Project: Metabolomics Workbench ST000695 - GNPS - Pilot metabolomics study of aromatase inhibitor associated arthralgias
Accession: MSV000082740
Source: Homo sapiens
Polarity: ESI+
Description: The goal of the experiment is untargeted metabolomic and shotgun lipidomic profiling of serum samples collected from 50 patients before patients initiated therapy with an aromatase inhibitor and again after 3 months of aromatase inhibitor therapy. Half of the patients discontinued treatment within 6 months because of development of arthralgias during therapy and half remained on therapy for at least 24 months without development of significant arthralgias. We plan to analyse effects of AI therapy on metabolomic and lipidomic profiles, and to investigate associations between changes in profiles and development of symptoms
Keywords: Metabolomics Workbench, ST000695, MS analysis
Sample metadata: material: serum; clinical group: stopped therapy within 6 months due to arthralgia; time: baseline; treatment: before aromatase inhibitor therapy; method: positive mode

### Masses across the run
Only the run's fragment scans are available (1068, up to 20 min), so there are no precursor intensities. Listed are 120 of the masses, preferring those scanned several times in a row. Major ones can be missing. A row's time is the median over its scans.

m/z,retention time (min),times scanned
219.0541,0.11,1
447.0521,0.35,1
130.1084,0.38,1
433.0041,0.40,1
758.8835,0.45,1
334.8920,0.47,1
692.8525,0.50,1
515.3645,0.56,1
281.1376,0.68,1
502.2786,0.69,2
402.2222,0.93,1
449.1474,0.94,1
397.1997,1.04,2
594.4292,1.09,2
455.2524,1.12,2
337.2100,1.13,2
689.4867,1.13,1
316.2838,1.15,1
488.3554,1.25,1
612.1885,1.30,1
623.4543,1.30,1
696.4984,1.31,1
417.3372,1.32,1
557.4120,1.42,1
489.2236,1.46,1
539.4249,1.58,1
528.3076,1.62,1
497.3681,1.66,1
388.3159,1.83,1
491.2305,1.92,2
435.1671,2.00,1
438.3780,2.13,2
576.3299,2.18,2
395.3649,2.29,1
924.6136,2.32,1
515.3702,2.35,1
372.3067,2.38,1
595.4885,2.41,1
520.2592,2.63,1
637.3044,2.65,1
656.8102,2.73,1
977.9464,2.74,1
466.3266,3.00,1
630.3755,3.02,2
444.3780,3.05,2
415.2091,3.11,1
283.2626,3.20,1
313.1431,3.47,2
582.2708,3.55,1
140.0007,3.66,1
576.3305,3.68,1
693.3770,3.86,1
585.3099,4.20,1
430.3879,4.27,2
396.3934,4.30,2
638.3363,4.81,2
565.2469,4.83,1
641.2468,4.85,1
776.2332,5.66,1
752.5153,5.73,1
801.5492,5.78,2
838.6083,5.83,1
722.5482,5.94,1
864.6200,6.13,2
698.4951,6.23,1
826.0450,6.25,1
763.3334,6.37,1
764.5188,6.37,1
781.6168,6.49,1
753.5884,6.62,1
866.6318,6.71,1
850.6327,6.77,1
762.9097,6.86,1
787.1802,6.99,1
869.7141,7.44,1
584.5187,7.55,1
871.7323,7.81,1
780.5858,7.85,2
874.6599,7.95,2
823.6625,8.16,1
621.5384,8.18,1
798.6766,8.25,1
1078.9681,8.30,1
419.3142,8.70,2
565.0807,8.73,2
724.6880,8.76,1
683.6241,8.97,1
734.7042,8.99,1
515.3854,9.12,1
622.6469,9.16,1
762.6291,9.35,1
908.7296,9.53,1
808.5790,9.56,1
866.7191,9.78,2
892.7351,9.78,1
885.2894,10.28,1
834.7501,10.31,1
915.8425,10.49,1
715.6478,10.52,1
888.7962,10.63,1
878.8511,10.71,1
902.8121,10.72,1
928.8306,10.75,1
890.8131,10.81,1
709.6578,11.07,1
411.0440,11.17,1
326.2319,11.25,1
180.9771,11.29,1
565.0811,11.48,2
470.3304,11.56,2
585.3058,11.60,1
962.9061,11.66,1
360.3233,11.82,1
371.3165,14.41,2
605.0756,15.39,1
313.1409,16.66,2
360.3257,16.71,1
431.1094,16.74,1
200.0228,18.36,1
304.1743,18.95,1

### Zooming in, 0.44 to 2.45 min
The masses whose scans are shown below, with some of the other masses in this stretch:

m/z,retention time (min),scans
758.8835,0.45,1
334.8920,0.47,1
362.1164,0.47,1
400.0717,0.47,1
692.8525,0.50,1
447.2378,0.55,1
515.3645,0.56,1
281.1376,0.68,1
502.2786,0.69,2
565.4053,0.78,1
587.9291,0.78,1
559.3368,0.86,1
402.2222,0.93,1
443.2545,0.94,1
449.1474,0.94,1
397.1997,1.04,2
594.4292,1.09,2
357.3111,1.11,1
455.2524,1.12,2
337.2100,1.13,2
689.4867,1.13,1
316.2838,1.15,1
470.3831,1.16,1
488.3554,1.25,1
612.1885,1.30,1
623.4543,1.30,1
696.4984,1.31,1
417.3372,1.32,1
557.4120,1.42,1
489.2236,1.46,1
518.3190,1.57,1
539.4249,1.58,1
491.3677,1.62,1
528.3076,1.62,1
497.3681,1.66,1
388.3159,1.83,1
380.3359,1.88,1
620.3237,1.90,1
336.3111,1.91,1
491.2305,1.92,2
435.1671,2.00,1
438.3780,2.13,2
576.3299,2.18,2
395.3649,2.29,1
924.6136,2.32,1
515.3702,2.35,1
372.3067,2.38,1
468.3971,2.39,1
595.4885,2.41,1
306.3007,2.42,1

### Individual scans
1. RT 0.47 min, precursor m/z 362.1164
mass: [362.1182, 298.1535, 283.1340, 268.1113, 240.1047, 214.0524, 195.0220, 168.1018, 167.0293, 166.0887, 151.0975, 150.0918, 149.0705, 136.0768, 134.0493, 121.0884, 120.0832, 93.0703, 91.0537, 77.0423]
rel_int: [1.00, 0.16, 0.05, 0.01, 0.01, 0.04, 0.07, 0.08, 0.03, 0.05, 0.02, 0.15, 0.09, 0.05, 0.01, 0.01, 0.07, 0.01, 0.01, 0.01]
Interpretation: [M+H]+ of C17H19N3O4S. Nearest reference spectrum Omeprazole sulfone, COc1ccc2[nH]c(S(=O)(=O)Cc3ncc(C)c(OC)c3C)nc2c1; the fit is partial, so an isomer is as likely.
Assigned peaks: 77.0423 = C3H9S+; 91.0537 = C7H7+; 93.0703 = C7H9+; 120.0832 = C5H14NS+; 136.0768 = C8H10NO+; 149.0705 = C8H9N2O+; 150.0918 = C9H12NO+; 168.1018 = C9H14NO2+; 214.0524 = C9H12NO3S+; 298.1535 = C17H20N3O2+ (O2S lost); 362.1182 = C17H20N3O4S+ precursor

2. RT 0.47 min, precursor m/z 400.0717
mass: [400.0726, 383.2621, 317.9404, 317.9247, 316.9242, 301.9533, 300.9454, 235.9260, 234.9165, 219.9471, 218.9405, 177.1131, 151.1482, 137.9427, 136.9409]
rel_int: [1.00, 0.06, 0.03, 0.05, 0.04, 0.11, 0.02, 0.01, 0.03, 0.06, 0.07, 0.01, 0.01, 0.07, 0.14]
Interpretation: Comes out with scan 1, and the two masses fit one molecule, C17H19N3O4S, as [M+H]+ there and [M+K]+ here. The ion is then C17H19KN3O4S+.

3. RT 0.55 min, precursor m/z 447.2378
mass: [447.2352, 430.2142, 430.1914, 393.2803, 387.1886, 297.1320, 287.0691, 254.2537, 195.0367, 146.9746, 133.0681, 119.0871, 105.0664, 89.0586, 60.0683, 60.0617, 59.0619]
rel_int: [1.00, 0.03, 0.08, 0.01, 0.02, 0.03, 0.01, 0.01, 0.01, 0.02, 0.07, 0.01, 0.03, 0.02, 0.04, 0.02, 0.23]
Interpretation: Neutral losses: NH3 to 430.2142. Small ions: 89.0586 C4H9O2+.

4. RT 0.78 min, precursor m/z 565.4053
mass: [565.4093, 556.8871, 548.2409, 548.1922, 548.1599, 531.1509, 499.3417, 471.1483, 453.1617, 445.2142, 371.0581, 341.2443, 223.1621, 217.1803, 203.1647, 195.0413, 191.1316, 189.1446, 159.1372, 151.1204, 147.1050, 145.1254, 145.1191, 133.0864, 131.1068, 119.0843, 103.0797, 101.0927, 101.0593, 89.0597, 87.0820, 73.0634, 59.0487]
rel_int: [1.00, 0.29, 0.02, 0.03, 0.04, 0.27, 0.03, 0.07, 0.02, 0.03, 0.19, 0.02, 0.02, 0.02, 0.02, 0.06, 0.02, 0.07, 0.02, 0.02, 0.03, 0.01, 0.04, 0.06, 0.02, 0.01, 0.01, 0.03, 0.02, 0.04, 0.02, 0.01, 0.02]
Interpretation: Best ion formula, uncertain: C40H53O2+. The call may need more than this one scan.

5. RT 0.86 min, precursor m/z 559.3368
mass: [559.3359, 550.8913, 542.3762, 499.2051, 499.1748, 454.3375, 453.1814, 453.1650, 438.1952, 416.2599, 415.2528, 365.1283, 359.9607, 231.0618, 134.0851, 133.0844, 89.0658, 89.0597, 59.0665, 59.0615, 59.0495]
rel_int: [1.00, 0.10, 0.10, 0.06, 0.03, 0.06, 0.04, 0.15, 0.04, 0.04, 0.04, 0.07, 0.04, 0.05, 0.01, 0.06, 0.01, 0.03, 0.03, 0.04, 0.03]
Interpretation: Small ions: 89.0597 C4H9O2+, 59.0615 C2H7N2+, 59.0495 C3H7O+.

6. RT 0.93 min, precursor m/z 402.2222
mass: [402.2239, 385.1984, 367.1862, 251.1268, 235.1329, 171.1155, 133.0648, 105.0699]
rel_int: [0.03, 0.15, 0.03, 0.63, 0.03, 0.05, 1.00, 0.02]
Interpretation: Best ion formula, uncertain: C23H32NO5+. (p = 0.67).
Assigned peaks: 133.0648 = C9H9O+; 251.1268 = C14H19O4+; 385.1984 = C23H29O5+ (NH3 lost); 402.2239 = C23H32NO5+ precursor

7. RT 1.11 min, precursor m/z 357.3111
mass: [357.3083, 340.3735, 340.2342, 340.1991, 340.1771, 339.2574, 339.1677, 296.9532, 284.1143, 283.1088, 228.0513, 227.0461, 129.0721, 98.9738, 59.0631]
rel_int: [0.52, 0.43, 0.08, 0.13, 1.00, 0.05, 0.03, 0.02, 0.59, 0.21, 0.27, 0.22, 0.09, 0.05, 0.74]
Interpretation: Best ion formula, uncertain: C20H41N2O3+. This ion alone may not settle the call. Much of the strong signal is not assigned to this ion.

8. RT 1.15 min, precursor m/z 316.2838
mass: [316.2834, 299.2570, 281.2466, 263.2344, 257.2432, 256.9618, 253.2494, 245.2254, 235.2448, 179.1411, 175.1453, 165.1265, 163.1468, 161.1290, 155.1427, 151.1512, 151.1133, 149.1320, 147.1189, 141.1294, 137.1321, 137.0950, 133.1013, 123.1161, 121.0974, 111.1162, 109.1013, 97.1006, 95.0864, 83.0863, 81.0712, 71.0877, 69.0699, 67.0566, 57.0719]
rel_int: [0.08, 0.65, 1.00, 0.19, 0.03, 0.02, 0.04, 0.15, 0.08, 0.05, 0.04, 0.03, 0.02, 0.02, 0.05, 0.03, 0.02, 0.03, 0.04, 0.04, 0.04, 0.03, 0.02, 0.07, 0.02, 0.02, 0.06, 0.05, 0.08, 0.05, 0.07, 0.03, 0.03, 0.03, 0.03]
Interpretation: Likely formula C18H34O3 ([M+NH4]+, ion C18H38NO3+). (p = 0.98). Likely class: Fatty Acyls.
Structure candidates for C18H34O3 [M+NH4]+, most likely first: 10-Oxooctadecanoic acid, CCCCCCCCC(=O)CCCCCCCCC(=O)O, p=0.19; FA 18:1+1O, CCCCCCCCC1OC1CCCCCCCC(=O)O, p=0.13; 9-Oxooctadecanoic acid, CCCCCCCCCC(=O)CCCCCCCC(=O)O, p=0.10; 8-oxo-octadecanoic acid, CCCCCCCCCCC(=O)CCCCCCC(=O)O, p=0.03; 12-Oxooctadecanoic acid, CCCCCCC(=O)CCCCCCCCCCC(=O)O, p=0.03; something else, p=0.52
Assigned peaks: 83.0863 = C6H11+; 95.0864 = C7H11+; 97.1006 = C7H13+; 109.1013 = C8H13+; 123.1161 = C9H15+; 155.1427 = C10H19O+; 245.2254 = C18H29+; 281.2466 = C18H33O2+ (H2O + NH3 lost); 299.2570 = C18H35O3+ (NH3 lost); 316.2834 = C18H38NO3+ precursor

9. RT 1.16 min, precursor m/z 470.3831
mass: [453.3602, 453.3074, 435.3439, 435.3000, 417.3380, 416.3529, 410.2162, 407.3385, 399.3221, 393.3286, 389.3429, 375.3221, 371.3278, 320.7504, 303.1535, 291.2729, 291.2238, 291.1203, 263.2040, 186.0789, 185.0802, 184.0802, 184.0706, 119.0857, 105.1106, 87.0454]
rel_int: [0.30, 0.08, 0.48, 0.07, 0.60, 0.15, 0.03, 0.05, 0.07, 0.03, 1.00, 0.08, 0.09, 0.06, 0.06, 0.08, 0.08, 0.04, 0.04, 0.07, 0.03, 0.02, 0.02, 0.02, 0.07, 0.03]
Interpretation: Ion formula C27H52NO5+; adduct and structure open. (p = 0.94).
Assigned peaks: 389.3429 = C26H45O2+; 416.3529 = C27H46NO2+ (3 H2O lost); 417.3380 = C27H45O3+ (2 H2O + NH3 lost); 435.3439 = C27H47O4+ (H2O + NH3 lost); 453.3602 = C27H49O5+ (NH3 lost)

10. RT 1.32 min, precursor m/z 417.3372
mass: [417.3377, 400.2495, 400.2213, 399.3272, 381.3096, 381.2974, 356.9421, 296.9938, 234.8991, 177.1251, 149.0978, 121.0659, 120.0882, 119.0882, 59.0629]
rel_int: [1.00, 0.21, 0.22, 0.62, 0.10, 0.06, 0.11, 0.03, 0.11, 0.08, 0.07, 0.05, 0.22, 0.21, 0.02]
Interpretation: Neutral losses: H2O to 399.3272. Small ions: 121.0659 C8H9O+.

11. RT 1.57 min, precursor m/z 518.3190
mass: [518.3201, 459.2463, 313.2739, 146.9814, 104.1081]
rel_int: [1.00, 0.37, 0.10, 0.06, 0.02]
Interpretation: Ion formula C24H50NNaO7P+; adduct and structure open. (p = 1.00).
Assigned peaks: 104.1081 = C5H14NO+; 146.9814 = C2H5NaO4P+; 313.2739 = C19H37O3+; 459.2463 = C21H41NaO7P+ (C3H9N lost); 518.3201 = C24H50NNaO7P+ precursor

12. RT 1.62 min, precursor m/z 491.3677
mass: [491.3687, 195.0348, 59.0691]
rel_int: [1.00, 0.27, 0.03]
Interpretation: Ion formula C28H52NaO5+; adduct and structure open. This ion alone may not settle the call.

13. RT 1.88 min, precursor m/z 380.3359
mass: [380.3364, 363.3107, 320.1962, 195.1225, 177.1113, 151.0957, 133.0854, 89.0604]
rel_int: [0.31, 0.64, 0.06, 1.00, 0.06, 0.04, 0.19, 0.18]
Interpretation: [M+NH4]+ of C20H42O5; probably 3,6,9,12-Tetraoxatetracosan-1-ol, CCCCCCCCCCCCOCCOCCOCCOCCO or a near isomer. (p = 0.79). Likely class: Organooxygen compounds.
Assigned peaks: 195.1225 = C8H19O5+; 363.3107 = C20H43O5+ (NH3 lost); 380.3364 = C20H46NO5+ precursor

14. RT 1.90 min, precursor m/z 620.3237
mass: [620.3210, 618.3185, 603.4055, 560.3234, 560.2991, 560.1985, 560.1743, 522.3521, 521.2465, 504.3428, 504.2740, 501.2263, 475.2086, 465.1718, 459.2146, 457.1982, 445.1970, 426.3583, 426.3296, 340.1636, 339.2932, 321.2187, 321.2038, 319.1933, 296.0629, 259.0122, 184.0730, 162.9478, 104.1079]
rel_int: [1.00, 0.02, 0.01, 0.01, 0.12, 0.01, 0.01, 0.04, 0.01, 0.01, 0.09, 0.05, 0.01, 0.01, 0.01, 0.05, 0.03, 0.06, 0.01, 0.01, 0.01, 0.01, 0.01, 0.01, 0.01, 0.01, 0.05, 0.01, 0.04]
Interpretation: Neutral losses: H3PO4 to 522.3521. Small ions: 104.1079 C5H14NO+.

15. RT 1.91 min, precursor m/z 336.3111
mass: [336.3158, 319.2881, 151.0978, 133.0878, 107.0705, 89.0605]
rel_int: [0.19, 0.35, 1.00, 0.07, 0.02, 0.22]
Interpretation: Best ion formula, uncertain: C18H42NO4+. A better scan would help confirm this.

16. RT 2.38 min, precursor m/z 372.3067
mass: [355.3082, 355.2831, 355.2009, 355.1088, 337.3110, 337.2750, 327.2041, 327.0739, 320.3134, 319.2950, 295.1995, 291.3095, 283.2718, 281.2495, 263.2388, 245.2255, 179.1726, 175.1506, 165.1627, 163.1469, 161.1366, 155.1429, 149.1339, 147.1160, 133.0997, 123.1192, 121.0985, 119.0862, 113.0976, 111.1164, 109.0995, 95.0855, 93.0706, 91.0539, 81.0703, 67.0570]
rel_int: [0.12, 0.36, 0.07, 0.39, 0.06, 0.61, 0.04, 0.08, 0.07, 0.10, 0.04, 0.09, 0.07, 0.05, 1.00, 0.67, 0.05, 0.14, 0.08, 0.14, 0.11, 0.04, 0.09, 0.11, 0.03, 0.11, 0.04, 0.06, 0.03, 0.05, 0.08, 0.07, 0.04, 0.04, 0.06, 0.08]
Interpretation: Ion formula C19H43NNaO4+; adduct and structure open. This ion alone may not settle the call. (p = 0.98).
Assigned peaks: 81.0703 = C6H9+; 91.0539 = C7H7+; 95.0855 = C7H11+; 111.1164 = C8H15+; 119.0862 = C9H11+; 147.1160 = C11H15+; 263.2388 = C18H31O+; 281.2495 = C18H33O2+; 355.2831 = C19H40NaO4+ (NH3 lost)

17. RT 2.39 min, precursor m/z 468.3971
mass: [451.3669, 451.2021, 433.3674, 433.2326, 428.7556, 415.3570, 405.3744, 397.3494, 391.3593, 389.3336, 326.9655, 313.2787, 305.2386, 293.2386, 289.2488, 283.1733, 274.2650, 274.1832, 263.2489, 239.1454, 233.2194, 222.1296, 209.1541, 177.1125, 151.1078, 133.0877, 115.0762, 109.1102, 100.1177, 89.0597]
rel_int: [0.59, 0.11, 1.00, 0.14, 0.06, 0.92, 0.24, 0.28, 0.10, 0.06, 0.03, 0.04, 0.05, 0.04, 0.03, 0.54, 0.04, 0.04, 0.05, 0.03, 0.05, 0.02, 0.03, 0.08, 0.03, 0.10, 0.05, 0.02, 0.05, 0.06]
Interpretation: Small ions: 115.0762 C6H11O2+, 89.0597 C4H9O2+.

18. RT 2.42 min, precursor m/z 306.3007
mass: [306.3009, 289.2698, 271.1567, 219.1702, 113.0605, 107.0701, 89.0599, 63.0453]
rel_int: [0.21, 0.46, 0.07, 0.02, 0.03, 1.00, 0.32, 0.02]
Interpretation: Likely formula C17H36O3 ([M+NH4]+, ion C17H40NO3+). (p = 0.95).
Structure candidates for C17H36O3 [M+NH4]+, most likely first: 2-(2-tridecoxyethoxy)ethanol, CCCCCCCCCCCCCOCCOCCO, p=0.44; 2-[2-(11-methyldodecoxy)ethoxy]ethanol, CC(C)CCCCCCCCCCOCCOCCO, p=0.03; something else, p=0.53
Assigned peaks: 107.0701 = C4H11O3+; 306.3009 = C17H40NO3+ precursor

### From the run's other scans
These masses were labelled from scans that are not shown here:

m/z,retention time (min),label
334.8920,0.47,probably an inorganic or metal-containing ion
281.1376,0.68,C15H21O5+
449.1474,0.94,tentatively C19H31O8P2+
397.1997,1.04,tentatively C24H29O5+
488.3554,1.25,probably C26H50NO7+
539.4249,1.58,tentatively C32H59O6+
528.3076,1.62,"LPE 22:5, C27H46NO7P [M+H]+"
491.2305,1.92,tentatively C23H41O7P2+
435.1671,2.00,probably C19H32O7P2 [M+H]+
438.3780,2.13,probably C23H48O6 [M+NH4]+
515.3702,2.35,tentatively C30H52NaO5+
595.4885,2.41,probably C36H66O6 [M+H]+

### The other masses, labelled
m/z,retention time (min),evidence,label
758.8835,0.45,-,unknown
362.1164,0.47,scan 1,"tentatively Omeprazole sulfone or an isomer, C17H19N3O4S [M+H]+"
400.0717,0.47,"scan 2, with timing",probably [M+K]+ of the molecule that gives 362.1164 (tentatively Omeprazole sulfone or an isomer)
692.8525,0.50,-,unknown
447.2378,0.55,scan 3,unknown
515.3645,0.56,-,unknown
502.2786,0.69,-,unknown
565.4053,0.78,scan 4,tentatively C40H53O2+
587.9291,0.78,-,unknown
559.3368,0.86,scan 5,unknown
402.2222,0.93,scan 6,tentatively C23H32NO5+
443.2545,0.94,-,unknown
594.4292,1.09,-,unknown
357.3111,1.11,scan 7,tentatively C20H41N2O3+ (the spectrum may be mixed)
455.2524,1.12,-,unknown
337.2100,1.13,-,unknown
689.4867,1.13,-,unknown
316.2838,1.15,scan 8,probably C18H34O3 [M+NH4]+
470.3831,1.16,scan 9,C27H52NO5+
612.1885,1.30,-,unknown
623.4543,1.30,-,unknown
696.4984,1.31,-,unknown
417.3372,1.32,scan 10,unknown
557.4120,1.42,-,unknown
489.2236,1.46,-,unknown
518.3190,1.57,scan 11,C24H50NNaO7P+
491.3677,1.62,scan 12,probably C28H52NaO5+
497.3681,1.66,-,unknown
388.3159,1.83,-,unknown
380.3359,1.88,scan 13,"likely 3,6,9,12-Tetraoxatetracosan-1-ol or an isomer, C20H42O5 [M+NH4]+, usually a lab contaminant"
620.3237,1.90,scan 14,unknown
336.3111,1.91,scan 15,"tentatively C18H42NO4+, in a PEG-type series, so probably a contaminant"
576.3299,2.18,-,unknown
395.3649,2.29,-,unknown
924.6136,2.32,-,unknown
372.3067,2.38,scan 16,probably C19H43NNaO4+
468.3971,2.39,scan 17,unknown
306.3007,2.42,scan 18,probably C17H36O3 [M+NH4]+

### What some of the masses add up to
- At 0.47 min, 2 masses probably come from one molecule, tentatively Omeprazole sulfone or an isomer (C17H19N3O4S): 362.1164 [M+H]+ and 400.0717 [M+K]+.